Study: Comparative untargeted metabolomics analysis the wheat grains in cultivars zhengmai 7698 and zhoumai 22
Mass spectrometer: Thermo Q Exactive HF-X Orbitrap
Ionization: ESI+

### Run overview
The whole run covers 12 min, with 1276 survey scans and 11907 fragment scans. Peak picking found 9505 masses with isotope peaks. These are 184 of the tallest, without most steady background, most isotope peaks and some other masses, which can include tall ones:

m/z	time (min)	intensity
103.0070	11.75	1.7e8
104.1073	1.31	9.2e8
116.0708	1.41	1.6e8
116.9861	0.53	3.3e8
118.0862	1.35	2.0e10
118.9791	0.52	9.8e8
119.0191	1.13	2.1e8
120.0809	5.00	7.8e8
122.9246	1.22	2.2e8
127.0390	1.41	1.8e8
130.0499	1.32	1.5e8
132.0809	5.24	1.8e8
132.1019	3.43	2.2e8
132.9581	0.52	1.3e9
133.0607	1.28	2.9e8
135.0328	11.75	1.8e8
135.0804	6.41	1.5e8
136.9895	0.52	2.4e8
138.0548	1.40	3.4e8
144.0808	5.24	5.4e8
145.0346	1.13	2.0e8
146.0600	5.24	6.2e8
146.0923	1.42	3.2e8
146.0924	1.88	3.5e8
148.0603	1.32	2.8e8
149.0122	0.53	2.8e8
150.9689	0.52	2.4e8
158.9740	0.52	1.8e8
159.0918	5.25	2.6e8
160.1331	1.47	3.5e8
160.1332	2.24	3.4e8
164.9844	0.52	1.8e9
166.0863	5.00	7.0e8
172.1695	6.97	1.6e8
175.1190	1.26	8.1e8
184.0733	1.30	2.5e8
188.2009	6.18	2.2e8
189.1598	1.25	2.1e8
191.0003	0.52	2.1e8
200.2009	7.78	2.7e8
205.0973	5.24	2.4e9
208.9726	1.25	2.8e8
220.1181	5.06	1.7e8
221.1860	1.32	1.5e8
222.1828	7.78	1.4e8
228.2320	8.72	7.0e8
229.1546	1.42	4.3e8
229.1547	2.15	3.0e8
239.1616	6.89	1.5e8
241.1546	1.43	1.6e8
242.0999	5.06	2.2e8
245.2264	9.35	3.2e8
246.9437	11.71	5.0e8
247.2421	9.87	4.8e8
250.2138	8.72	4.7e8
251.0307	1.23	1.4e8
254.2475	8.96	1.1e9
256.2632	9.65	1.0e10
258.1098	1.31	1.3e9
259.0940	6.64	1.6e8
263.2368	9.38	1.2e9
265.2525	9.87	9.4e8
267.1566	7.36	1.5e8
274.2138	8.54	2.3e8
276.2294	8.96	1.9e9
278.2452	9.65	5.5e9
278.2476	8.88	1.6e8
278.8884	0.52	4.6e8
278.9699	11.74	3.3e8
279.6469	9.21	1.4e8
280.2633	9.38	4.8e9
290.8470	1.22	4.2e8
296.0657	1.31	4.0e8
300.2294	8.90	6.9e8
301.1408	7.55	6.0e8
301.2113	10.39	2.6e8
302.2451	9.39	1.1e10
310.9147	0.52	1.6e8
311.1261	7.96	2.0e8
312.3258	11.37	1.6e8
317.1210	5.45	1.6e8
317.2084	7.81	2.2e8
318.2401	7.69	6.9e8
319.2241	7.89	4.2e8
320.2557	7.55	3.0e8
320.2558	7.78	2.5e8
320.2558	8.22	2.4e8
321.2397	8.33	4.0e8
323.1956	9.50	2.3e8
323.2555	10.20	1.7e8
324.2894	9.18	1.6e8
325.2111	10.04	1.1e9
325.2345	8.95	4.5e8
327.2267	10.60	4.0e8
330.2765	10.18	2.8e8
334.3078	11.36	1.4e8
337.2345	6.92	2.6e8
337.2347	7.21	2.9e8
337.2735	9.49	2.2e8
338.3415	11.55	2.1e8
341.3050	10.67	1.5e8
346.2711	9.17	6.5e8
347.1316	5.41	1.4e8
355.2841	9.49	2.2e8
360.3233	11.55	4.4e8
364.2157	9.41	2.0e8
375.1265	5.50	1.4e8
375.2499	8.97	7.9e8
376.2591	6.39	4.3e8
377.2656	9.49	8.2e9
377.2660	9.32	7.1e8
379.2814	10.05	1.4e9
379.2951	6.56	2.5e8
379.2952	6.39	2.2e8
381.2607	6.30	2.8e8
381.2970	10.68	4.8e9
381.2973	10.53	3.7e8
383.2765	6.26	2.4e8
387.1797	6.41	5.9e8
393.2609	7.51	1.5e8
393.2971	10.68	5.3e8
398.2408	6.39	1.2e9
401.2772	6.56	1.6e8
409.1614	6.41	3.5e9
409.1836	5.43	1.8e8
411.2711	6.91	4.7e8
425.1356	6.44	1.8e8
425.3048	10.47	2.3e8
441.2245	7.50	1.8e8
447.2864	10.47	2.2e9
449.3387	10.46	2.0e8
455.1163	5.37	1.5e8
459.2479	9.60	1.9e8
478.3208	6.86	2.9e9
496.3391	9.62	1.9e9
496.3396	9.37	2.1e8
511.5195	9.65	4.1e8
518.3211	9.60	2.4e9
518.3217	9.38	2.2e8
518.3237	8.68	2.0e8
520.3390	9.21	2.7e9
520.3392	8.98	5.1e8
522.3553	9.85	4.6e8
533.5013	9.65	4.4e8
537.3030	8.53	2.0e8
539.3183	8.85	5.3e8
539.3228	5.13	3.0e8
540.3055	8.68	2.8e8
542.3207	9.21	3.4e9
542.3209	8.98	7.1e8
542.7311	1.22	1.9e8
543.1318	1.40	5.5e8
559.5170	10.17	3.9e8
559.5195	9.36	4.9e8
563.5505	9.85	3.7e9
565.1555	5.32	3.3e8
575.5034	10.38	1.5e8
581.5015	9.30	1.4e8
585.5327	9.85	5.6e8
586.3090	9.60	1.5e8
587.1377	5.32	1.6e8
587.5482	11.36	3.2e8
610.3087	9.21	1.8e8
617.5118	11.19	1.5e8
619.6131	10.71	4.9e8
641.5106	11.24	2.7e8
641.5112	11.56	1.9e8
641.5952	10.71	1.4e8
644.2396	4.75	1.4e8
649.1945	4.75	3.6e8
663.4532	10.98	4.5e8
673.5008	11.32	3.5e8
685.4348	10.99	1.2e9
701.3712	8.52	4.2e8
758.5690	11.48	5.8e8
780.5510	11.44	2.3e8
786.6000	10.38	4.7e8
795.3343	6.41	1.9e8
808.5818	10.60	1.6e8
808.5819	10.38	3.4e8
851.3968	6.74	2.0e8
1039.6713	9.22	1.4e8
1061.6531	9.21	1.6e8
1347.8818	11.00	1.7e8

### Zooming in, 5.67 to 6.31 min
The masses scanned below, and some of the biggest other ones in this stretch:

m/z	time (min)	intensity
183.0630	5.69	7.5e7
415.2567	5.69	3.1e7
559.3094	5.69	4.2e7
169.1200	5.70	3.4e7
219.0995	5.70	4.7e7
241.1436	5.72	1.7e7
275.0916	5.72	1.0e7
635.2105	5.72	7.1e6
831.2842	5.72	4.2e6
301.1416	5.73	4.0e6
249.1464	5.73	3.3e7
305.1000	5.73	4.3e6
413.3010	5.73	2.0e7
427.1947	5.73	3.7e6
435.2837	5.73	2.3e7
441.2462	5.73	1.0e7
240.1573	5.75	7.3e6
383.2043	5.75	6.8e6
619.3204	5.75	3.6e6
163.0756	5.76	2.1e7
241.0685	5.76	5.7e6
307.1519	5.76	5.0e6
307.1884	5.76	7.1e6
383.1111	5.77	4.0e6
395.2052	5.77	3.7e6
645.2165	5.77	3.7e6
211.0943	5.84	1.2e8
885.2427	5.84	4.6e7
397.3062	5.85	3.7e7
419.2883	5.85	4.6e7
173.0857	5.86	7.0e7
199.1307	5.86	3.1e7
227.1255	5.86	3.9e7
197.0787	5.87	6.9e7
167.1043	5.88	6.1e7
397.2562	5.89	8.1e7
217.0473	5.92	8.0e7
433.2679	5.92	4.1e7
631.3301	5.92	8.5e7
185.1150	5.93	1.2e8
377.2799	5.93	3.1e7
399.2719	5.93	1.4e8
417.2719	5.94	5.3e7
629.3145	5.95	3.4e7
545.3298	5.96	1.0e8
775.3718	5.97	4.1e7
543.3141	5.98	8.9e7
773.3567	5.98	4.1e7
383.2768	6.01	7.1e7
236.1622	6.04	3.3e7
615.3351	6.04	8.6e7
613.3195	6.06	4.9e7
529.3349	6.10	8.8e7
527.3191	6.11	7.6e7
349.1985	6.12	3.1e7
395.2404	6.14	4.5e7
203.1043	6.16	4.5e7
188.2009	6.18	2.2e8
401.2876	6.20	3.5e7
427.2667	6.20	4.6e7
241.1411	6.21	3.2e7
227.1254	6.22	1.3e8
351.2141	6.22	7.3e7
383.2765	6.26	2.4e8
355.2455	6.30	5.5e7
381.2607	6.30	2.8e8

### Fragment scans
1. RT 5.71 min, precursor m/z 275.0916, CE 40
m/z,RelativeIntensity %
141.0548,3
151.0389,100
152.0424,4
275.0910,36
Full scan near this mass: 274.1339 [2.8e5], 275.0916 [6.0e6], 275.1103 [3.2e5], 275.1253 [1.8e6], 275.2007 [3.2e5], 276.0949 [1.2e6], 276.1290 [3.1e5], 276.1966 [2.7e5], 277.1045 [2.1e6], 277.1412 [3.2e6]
The ion is C15H15O5+.
Peak formulas, by exact mass:
  151.0389 = C8H7O3+
  275.0910 = C15H15O5+ (precursor)

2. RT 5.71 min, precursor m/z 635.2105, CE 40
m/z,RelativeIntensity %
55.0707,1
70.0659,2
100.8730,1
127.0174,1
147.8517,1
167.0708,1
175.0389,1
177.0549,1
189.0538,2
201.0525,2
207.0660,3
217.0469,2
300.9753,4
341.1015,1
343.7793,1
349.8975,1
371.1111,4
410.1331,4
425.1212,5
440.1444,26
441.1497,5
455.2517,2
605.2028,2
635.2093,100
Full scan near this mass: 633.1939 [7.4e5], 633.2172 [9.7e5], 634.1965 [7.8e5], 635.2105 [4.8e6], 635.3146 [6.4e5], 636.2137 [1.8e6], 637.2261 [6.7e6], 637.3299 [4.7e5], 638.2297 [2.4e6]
Likely formula C32H36O12 ([M+Na]+, ion C32H36NaO12+). Likely class: Furanoid lignans.
Peak formulas, by exact mass:
  167.0708 = C9H11O3+
  175.0389 = C10H7O3+
  177.0549 = C10H9O3+
  201.0525 = C10H10NaO3+
  207.0660 = C11H11O4+
  217.0469 = C10H10NaO4+
  371.1111 = C18H20NaO7+
  410.1331 = C21H23NaO7+•
  425.1212 = C21H22NaO8+
  440.1444 = C22H25NaO8+•
  605.2028 = C31H34NaO11+
  635.2093 = C32H36NaO12+ (precursor)

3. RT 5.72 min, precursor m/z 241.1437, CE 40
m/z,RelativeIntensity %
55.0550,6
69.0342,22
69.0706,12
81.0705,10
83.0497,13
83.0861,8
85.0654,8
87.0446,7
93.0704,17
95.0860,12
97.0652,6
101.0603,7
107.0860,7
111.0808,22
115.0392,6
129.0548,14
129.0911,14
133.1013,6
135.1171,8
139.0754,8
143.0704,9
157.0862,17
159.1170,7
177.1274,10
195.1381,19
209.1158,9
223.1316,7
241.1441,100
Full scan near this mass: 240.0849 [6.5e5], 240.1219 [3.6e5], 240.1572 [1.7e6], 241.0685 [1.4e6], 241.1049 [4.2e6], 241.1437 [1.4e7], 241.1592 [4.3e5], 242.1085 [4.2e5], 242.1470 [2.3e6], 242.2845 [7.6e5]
Likely formula C13H20O4 ([M+H]+, ion C13H21O4+).
Peak formulas, by exact mass:
  55.0550 = C4H7+
  69.0342 = C4H5O+
  69.0706 = C5H9+
  81.0705 = C6H9+
  83.0497 = C5H7O+
  83.0861 = C6H11+
  85.0654 = C5H9O+
  87.0446 = C4H7O2+
  93.0704 = C7H9+
  95.0860 = C7H11+
  97.0652 = C6H9O+
  101.0603 = C5H9O2+
  107.0860 = C8H11+
  111.0808 = C7H11O+
  115.0392 = C5H7O3+
  129.0548 = C6H9O3+
  129.0911 = C7H13O2+
  133.1013 = C10H13+
  135.1171 = C10H15+
  139.0754 = C8H11O2+
  143.0704 = C7H11O3+
  157.0862 = C8H13O3+
  159.1170 = C12H15+
  177.1274 = C12H17O+
  195.1381 = C12H19O2+
  241.1441 = C13H21O4+ (precursor)

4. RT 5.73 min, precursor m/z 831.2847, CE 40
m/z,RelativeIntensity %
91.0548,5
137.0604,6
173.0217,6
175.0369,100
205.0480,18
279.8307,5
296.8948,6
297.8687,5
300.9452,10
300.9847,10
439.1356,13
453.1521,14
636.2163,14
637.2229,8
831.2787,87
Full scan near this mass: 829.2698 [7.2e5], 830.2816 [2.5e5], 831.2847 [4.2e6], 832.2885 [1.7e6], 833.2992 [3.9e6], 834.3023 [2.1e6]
Low-mass fragments fit 137.0604 C8H9O2+, 91.0548 C7H7+.

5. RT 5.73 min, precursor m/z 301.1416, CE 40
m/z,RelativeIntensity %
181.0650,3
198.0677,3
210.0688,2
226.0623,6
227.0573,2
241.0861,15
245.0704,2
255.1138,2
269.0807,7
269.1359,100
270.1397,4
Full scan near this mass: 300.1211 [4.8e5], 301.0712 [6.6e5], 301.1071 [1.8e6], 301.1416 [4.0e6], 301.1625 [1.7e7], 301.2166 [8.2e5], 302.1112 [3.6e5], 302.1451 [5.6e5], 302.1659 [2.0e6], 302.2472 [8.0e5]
Ion formula probably C16H22NaO4+. A better scan would help confirm this. The spectrum may be mixed.

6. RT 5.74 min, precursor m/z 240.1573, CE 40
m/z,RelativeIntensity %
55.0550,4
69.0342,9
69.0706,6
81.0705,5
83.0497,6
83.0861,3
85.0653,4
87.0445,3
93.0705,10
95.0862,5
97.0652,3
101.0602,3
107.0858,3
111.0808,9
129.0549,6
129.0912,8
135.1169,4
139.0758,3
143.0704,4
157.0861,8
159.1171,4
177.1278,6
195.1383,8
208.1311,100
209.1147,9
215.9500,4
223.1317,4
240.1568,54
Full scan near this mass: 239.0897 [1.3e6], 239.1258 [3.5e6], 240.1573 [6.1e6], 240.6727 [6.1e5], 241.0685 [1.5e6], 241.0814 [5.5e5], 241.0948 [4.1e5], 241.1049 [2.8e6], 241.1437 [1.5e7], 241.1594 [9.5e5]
The ion is C11H23NNaO3+. This ion alone may not settle the call.
Peak formulas, by exact mass:
  69.0342 = C4H5O+
  69.0706 = C5H9+
  81.0705 = C6H9+
  83.0497 = C5H7O+
  93.0705 = C7H9+
  95.0862 = C7H11+
  111.0808 = C7H11O+
  129.0549 = C6H9O3+
  129.0912 = C7H13O2+
  135.1169 = C10H15+
  143.0704 = C7H11O3+
  157.0861 = C8H13O3+
  208.1311 = C10H19NNaO2+
  209.1147 = C10H18NaO3+
  240.1568 = C11H23NNaO3+ (precursor)

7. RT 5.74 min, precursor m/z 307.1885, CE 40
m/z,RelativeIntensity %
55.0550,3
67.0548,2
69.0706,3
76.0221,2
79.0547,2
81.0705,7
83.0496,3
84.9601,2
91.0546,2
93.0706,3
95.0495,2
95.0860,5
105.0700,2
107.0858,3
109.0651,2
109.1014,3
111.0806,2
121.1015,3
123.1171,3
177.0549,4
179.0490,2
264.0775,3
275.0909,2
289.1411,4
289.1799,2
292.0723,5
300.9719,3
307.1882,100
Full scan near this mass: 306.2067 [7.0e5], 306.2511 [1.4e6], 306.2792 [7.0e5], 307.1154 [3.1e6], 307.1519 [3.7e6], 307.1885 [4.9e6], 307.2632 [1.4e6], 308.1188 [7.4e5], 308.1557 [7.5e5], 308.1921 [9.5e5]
Precursor loses H2O to 289.1799. Low-mass fragments fit 123.1171 C9H15+, 121.1015 C9H13+, 111.0806 C7H11O+, 109.1014 C8H13+, 109.0651 C7H9O+, 107.0858 C8H11+, 105.0700 C8H9+, 95.0860 C7H11+, 95.0495 C6H7O+, 93.0706 C7H9+, 91.0546 C7H7+, 83.0496 C5H7O+, 81.0705 C6H9+, 79.0547 C6H7+, 69.0706 C5H9+, 67.0548 C5H7+, 55.0550 C4H7+. Often a marker: 91.0546 (benzyl or tropylium); isomers are possible. The spectrum may be mixed.

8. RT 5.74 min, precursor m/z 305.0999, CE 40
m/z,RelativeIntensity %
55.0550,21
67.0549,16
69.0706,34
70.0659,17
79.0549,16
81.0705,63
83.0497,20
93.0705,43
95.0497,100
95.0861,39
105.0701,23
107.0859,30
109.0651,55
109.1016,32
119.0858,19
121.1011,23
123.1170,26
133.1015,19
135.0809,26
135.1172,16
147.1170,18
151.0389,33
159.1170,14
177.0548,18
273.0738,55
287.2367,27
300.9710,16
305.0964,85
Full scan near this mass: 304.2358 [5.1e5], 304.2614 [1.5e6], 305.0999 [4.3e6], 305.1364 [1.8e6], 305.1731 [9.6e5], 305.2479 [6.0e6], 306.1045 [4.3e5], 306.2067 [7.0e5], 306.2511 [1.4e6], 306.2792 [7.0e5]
Precursor loses CH4O to 273.0738. Low-mass fragments fit 147.1170 C11H15+, 135.1172 C10H15+, 135.0809 C9H11O+, 133.1015 C10H13+, 123.1170 C9H15+, 121.1011 C9H13+, 119.0858 C9H11+, 109.1016 C8H13+, 109.0651 C7H9O+, 107.0859 C8H11+, 105.0701 C8H9+, 95.0861 C7H11+, 95.0497 C6H7O+, 93.0705 C7H9+, 83.0497 C5H7O+, 81.0705 C6H9+, 79.0549 C6H7+, 70.0659 C4H8N+, 69.0706 C5H9+, 67.0549 C5H7+, 55.0550 C4H7+. Often a marker: 70.0659 (proline immonium); isomers are possible. The spectrum may be mixed.

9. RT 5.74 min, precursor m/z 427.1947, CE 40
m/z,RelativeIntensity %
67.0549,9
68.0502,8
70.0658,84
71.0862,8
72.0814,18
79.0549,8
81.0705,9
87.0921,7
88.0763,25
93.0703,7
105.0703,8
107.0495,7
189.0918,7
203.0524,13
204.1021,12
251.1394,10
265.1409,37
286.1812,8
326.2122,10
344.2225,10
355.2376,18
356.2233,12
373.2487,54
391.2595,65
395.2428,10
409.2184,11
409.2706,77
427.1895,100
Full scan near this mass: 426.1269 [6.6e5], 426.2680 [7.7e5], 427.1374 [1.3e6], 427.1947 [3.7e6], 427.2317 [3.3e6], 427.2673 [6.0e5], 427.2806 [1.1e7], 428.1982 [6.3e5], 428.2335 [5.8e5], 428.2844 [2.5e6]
Low-mass fragments fit 107.0495 C7H7O+, 105.0703 C8H9+, 93.0703 C7H9+, 88.0763 C4H10NO+, 87.0921 C4H11N2+, 81.0705 C6H9+, 79.0549 C6H7+, 72.0814 C4H10N+, 71.0862 C5H11+, 70.0658 C4H8N+, 68.0502 C4H6N+, 67.0549 C5H7+. Often a marker: 70.0658 (proline immonium); isomers are possible. The spectrum may be mixed.

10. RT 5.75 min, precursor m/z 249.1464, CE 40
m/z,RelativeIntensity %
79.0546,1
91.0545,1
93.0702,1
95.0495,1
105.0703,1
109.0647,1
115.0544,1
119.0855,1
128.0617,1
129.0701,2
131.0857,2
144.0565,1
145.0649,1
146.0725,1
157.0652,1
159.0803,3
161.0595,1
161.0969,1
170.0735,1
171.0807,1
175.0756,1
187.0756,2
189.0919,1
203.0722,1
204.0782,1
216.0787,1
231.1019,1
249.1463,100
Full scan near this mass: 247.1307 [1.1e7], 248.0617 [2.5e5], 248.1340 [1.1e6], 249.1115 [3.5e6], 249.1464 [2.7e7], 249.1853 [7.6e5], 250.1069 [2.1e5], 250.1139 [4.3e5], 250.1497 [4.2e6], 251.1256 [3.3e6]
The ion is C13H22NaO3+. This ion alone may not settle the call.

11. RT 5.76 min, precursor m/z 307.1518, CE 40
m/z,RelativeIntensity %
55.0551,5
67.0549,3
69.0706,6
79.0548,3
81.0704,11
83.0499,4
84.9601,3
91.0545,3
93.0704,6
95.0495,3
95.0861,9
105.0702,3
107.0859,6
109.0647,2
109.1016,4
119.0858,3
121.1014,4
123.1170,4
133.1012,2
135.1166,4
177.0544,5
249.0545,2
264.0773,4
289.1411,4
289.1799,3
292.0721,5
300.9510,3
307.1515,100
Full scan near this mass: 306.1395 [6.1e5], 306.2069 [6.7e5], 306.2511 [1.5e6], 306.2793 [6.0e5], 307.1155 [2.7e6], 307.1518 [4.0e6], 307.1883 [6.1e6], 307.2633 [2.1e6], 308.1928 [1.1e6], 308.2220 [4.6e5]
Likely formula C15H24O5 ([M+Na]+, ion C15H24NaO5+). The spectrum may be mixed.
Peak formulas, by exact mass:
  55.0551 = C4H7+
  67.0549 = C5H7+
  69.0706 = C5H9+
  79.0548 = C6H7+
  81.0704 = C6H9+
  83.0499 = C5H7O+
  91.0545 = C7H7+
  93.0704 = C7H9+
  95.0495 = C6H7O+
  95.0861 = C7H11+
  105.0702 = C8H9+
  107.0859 = C8H11+
  109.0647 = C7H9O+
  109.1016 = C8H13+
  119.0858 = C9H11+
  121.1014 = C9H13+
  123.1170 = C9H15+
  133.1012 = C10H13+
  135.1166 = C10H15+
  289.1411 = C15H22NaO4+
  307.1515 = C15H24NaO5+ (precursor)

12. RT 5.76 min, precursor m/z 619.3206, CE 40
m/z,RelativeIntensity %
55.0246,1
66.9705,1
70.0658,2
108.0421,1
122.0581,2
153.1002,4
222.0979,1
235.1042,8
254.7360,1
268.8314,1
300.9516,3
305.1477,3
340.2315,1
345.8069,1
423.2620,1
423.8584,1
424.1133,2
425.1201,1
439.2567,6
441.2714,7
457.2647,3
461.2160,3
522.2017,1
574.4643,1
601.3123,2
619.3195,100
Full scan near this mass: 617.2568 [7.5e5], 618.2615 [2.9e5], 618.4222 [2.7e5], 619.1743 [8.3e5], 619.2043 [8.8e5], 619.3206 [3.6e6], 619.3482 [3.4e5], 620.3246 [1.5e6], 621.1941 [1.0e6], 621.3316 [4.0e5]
Precursor loses H2O to 601.3123, C6H12O6 to 439.2567. Low-mass fragments fit 70.0658 C4H8N+. Often a marker: 70.0658 (proline immonium); isomers are possible.

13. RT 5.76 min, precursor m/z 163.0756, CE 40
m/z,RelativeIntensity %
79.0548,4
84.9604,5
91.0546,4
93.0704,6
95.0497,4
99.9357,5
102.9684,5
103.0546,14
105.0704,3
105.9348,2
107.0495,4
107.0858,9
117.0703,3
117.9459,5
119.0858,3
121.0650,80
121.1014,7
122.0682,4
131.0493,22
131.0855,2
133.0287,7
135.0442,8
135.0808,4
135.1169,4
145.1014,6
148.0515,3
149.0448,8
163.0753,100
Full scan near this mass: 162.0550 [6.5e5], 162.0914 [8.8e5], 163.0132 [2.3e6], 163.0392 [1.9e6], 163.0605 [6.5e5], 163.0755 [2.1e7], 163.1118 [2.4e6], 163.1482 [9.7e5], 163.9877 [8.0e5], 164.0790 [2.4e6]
The ion is C10H11O2+.
Peak formulas, by exact mass:
  79.0548 = C6H7+
  91.0546 = C7H7+
  93.0704 = C7H9+
  95.0497 = C6H7O+
  103.0546 = C8H7+
  105.0704 = C8H9+
  107.0495 = C7H7O+
  107.0858 = C8H11+
  121.0650 = C8H9O+
  131.0493 = C9H7O+
  133.0287 = C8H5O2+
  135.0442 = C8H7O2+
  135.0808 = C9H11O+
  163.0753 = C10H11O2+ (precursor)

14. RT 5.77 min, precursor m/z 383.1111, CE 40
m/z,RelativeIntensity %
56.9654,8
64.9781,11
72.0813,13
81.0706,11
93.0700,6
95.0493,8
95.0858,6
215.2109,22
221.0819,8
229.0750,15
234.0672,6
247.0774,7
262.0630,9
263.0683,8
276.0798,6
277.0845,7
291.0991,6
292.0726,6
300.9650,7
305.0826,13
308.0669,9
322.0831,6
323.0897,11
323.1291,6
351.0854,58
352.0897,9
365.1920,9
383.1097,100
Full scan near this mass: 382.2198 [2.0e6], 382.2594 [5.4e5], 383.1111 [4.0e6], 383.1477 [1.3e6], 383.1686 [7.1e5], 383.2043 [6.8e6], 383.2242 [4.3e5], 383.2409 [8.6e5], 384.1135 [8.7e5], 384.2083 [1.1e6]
Ion formula probably C21H19O7+. A better scan would help confirm this. The spectrum may be mixed.

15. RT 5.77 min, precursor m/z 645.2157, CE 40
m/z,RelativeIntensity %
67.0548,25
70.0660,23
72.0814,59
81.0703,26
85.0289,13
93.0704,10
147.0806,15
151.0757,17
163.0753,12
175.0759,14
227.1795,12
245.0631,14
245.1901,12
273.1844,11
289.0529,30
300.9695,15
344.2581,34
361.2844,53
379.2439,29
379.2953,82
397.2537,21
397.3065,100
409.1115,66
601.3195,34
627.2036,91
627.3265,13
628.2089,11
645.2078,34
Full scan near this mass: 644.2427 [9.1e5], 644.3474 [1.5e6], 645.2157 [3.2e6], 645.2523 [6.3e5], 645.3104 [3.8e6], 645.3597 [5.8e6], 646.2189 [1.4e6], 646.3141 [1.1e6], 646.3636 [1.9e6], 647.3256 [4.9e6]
Low-mass fragments fit 93.0704 C7H9+, 85.0289 C4H5O2+, 81.0703 C6H9+, 72.0814 C4H10N+, 70.0660 C4H8N+, 67.0548 C5H7+. Often a marker: 70.0660 (proline immonium); isomers are possible. The spectrum may be mixed.

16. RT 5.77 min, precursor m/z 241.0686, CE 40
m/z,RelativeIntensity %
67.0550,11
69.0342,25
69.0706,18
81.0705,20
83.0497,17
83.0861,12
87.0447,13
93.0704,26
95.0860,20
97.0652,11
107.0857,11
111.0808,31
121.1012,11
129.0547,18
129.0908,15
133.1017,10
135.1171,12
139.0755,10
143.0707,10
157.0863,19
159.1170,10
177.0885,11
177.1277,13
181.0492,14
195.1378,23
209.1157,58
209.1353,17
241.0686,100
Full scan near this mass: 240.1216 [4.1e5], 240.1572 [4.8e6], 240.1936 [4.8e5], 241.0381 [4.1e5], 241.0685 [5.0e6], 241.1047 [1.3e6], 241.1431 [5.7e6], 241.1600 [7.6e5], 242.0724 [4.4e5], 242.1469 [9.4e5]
Likely formula C9H14O6 ([M+Na]+, ion C9H14NaO6+). A better scan would help confirm this. The spectrum may be mixed.
Peak formulas, by exact mass:
  67.0550 = C5H7+
  69.0342 = C4H5O+
  69.0706 = C5H9+
  81.0705 = C6H9+
  83.0497 = C5H7O+
  83.0861 = C6H11+
  87.0447 = C4H7O2+
  93.0704 = C7H9+
  95.0860 = C7H11+
  97.0652 = C6H9O+
  111.0808 = C7H11O+
  129.0547 = C6H9O3+
  129.0908 = C7H13O2+
  139.0755 = C8H11O2+
  143.0707 = C7H11O3+
  157.0863 = C8H13O3+
  181.0492 = C9H9O4+
  241.0686 = C9H14NaO6+ (precursor)

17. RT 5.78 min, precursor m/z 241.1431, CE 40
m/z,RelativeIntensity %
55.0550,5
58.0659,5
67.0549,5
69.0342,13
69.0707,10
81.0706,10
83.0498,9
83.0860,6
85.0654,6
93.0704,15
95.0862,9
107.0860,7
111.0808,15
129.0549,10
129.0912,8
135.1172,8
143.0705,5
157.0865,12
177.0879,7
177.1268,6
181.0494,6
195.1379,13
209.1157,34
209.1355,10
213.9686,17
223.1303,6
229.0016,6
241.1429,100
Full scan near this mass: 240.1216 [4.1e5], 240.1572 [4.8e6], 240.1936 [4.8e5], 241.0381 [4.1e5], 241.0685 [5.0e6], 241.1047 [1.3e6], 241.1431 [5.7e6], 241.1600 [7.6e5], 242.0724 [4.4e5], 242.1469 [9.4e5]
The ion is C13H21O4+. The spectrum may be mixed.
Peak formulas, by exact mass:
  55.0550 = C4H7+
  67.0549 = C5H7+
  69.0342 = C4H5O+
  69.0707 = C5H9+
  81.0706 = C6H9+
  83.0498 = C5H7O+
  83.0860 = C6H11+
  85.0654 = C5H9O+
  93.0704 = C7H9+
  95.0862 = C7H11+
  107.0860 = C8H11+
  111.0808 = C7H11O+
  129.0549 = C6H9O3+
  129.0912 = C7H13O2+
  135.1172 = C10H15+
  143.0705 = C7H11O3+
  157.0865 = C8H13O3+
  195.1379 = C12H19O2+
  241.1429 = C13H21O4+ (precursor)

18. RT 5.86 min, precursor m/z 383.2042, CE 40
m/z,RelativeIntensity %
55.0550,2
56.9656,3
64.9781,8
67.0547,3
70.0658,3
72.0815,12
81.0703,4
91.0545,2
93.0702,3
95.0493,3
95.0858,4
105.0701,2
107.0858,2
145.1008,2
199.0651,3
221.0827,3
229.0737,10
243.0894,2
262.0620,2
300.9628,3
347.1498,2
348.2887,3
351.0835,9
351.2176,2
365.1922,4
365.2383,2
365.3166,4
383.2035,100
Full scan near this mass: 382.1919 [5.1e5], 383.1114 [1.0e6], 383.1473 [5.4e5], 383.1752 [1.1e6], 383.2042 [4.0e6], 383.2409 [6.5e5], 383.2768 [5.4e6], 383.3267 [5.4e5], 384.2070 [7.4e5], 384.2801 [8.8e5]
Low-mass fragments fit 145.1008 C11H13+, 107.0858 C8H11+, 105.0701 C8H9+, 95.0858 C7H11+, 95.0493 C6H7O+, 93.0702 C7H9+, 91.0545 C7H7+, 81.0703 C6H9+, 72.0815 C4H10N+, 70.0658 C4H8N+, 67.0547 C5H7+, 55.0550 C4H7+. Often a marker: 91.0545 (benzyl or tropylium), 70.0658 (proline immonium); isomers are possible. The spectrum may be mixed.

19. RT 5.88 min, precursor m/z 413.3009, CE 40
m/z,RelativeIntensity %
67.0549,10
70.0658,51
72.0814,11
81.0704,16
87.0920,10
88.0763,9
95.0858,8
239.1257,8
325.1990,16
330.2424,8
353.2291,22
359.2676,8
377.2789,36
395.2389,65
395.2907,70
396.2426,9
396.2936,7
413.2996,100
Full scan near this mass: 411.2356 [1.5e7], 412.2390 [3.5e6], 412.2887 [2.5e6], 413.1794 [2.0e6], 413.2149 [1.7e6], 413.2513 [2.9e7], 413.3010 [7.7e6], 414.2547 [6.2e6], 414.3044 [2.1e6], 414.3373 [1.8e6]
Ion formula probably C22H41N2O5+. The spectrum may be mixed.
Peak formulas, by exact mass:
  67.0549 = C5H7+
  70.0658 = C4H8N+
  72.0814 = C4H10N+
  81.0704 = C6H9+
  87.0920 = C4H11N2+
  88.0763 = C4H10NO+
  95.0858 = C7H11+
  330.2424 = C21H32NO2+
  395.2907 = C22H39N2O4+
  413.2996 = C22H41N2O5+ (precursor)

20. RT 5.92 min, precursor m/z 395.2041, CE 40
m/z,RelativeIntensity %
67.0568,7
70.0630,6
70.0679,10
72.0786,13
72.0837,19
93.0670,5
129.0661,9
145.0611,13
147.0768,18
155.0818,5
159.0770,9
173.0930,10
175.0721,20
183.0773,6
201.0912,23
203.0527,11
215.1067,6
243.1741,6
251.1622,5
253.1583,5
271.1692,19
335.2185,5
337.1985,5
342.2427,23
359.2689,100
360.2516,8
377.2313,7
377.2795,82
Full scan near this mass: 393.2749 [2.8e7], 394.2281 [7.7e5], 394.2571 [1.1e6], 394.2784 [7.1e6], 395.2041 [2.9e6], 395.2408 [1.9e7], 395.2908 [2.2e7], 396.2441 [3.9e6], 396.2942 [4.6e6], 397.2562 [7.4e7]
Low-mass fragments fit 159.0770 C6H11N2O3+, 147.0768 C5H11N2O3+, 145.0611 C5H9N2O3+, 129.0661 C5H9N2O2+. The spectrum may be mixed.

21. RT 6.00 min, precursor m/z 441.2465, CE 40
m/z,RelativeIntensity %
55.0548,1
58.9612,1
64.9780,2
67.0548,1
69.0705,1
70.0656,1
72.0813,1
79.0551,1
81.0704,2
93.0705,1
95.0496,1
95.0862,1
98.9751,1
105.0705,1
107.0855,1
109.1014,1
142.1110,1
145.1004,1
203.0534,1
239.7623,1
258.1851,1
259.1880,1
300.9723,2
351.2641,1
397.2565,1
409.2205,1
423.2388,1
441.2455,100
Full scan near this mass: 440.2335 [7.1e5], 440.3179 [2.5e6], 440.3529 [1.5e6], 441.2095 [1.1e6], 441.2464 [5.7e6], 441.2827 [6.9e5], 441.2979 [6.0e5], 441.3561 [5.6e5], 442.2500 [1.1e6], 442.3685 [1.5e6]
Precursor loses CH4O to 409.2205, CO2 to 397.2565. Low-mass fragments fit 109.1014 C8H13+, 107.0855 C8H11+, 105.0705 C8H9+, 95.0862 C7H11+, 95.0496 C6H7O+, 93.0705 C7H9+, 81.0704 C6H9+, 79.0551 C6H7+, 72.0813 C4H10N+, 70.0656 C4H8N+, 69.0705 C5H9+, 67.0548 C5H7+, 55.0548 C4H7+. Often a marker: 70.0656 (proline immonium); isomers are possible.

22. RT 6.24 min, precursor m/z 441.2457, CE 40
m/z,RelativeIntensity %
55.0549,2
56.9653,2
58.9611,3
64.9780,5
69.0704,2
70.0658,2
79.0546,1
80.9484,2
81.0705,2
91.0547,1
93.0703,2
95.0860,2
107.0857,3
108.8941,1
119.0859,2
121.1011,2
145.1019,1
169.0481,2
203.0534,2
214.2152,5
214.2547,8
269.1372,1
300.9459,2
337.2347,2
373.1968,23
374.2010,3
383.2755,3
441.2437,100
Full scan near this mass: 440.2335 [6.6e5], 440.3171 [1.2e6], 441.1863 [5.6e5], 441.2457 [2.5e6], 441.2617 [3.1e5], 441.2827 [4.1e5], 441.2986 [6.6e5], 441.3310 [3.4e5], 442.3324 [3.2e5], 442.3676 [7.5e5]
Low-mass fragments fit 145.1019 C11H13+, 121.1011 C9H13+, 119.0859 C9H11+, 107.0857 C8H11+, 95.0860 C7H11+, 93.0703 C7H9+, 91.0547 C7H7+, 81.0705 C6H9+, 79.0546 C6H7+, 70.0658 C4H8N+, 69.0704 C5H9+, 55.0549 C4H7+. The spectrum may be mixed.

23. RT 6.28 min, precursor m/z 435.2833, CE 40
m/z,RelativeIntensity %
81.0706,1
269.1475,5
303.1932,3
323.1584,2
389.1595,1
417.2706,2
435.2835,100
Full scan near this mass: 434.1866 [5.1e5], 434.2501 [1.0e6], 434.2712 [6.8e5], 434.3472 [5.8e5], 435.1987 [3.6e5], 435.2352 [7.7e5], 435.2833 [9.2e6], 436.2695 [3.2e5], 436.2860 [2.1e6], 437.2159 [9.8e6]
Likely formula C22H40N2O5 ([M+Na]+, ion C22H40N2NaO5+). This ion alone may not settle the call.
Peak formulas, by exact mass:
  81.0706 = C6H9+
  269.1475 = C11H22N2NaO4+
  323.1584 = C14H24N2NaO5+
  435.2835 = C22H40N2NaO5+ (precursor)

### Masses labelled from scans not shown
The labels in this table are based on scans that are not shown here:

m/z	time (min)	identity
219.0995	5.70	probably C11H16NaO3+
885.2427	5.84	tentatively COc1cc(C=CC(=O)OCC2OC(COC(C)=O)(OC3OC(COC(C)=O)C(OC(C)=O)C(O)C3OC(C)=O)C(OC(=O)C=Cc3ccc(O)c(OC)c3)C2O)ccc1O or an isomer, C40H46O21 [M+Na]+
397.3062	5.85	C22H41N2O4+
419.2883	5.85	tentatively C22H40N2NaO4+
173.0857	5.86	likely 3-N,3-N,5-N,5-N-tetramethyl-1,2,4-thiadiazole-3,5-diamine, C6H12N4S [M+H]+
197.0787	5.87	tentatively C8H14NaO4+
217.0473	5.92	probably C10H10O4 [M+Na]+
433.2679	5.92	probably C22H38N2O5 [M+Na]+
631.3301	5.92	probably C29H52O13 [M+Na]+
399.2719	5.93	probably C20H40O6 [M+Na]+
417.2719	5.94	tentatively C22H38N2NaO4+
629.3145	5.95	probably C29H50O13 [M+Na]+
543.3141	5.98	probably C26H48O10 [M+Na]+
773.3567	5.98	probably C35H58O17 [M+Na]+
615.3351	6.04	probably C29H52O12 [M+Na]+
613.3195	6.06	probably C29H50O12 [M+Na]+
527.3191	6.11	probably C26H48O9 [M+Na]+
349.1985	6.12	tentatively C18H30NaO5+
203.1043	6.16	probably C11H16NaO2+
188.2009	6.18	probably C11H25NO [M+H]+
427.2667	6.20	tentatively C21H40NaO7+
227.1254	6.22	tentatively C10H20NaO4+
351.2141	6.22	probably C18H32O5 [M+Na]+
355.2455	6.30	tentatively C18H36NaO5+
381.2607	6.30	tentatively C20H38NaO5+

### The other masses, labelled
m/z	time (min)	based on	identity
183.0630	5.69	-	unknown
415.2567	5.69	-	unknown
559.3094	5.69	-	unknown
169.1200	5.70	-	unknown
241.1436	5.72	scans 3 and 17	probably C13H20O4 [M+H]+
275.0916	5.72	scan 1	C15H15O5+
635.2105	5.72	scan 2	probably C32H36O12 [M+Na]+
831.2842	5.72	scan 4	unknown
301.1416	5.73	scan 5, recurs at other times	tentatively C16H22NaO4+ (the spectrum may be mixed) (perhaps background, or a peak's tail)
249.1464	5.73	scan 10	probably C13H22NaO3+
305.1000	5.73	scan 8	unknown
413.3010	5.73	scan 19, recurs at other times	tentatively C22H41N2O5+ (the spectrum may be mixed) (perhaps background, or a peak's tail)
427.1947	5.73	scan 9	unknown
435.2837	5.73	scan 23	probably C22H40N2O5 [M+Na]+
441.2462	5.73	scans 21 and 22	unknown
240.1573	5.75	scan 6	probably C11H23NNaO3+
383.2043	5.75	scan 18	unknown
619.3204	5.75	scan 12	unknown
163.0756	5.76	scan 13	C10H11O2+
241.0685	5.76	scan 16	probably C9H14O6 [M+Na]+ (the spectrum may be mixed)
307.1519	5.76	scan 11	probably C15H24O5 [M+Na]+ (the spectrum may be mixed)
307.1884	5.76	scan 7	unknown
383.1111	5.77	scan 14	tentatively C21H19O7+ (the spectrum may be mixed)
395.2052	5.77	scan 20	unknown
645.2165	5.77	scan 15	unknown
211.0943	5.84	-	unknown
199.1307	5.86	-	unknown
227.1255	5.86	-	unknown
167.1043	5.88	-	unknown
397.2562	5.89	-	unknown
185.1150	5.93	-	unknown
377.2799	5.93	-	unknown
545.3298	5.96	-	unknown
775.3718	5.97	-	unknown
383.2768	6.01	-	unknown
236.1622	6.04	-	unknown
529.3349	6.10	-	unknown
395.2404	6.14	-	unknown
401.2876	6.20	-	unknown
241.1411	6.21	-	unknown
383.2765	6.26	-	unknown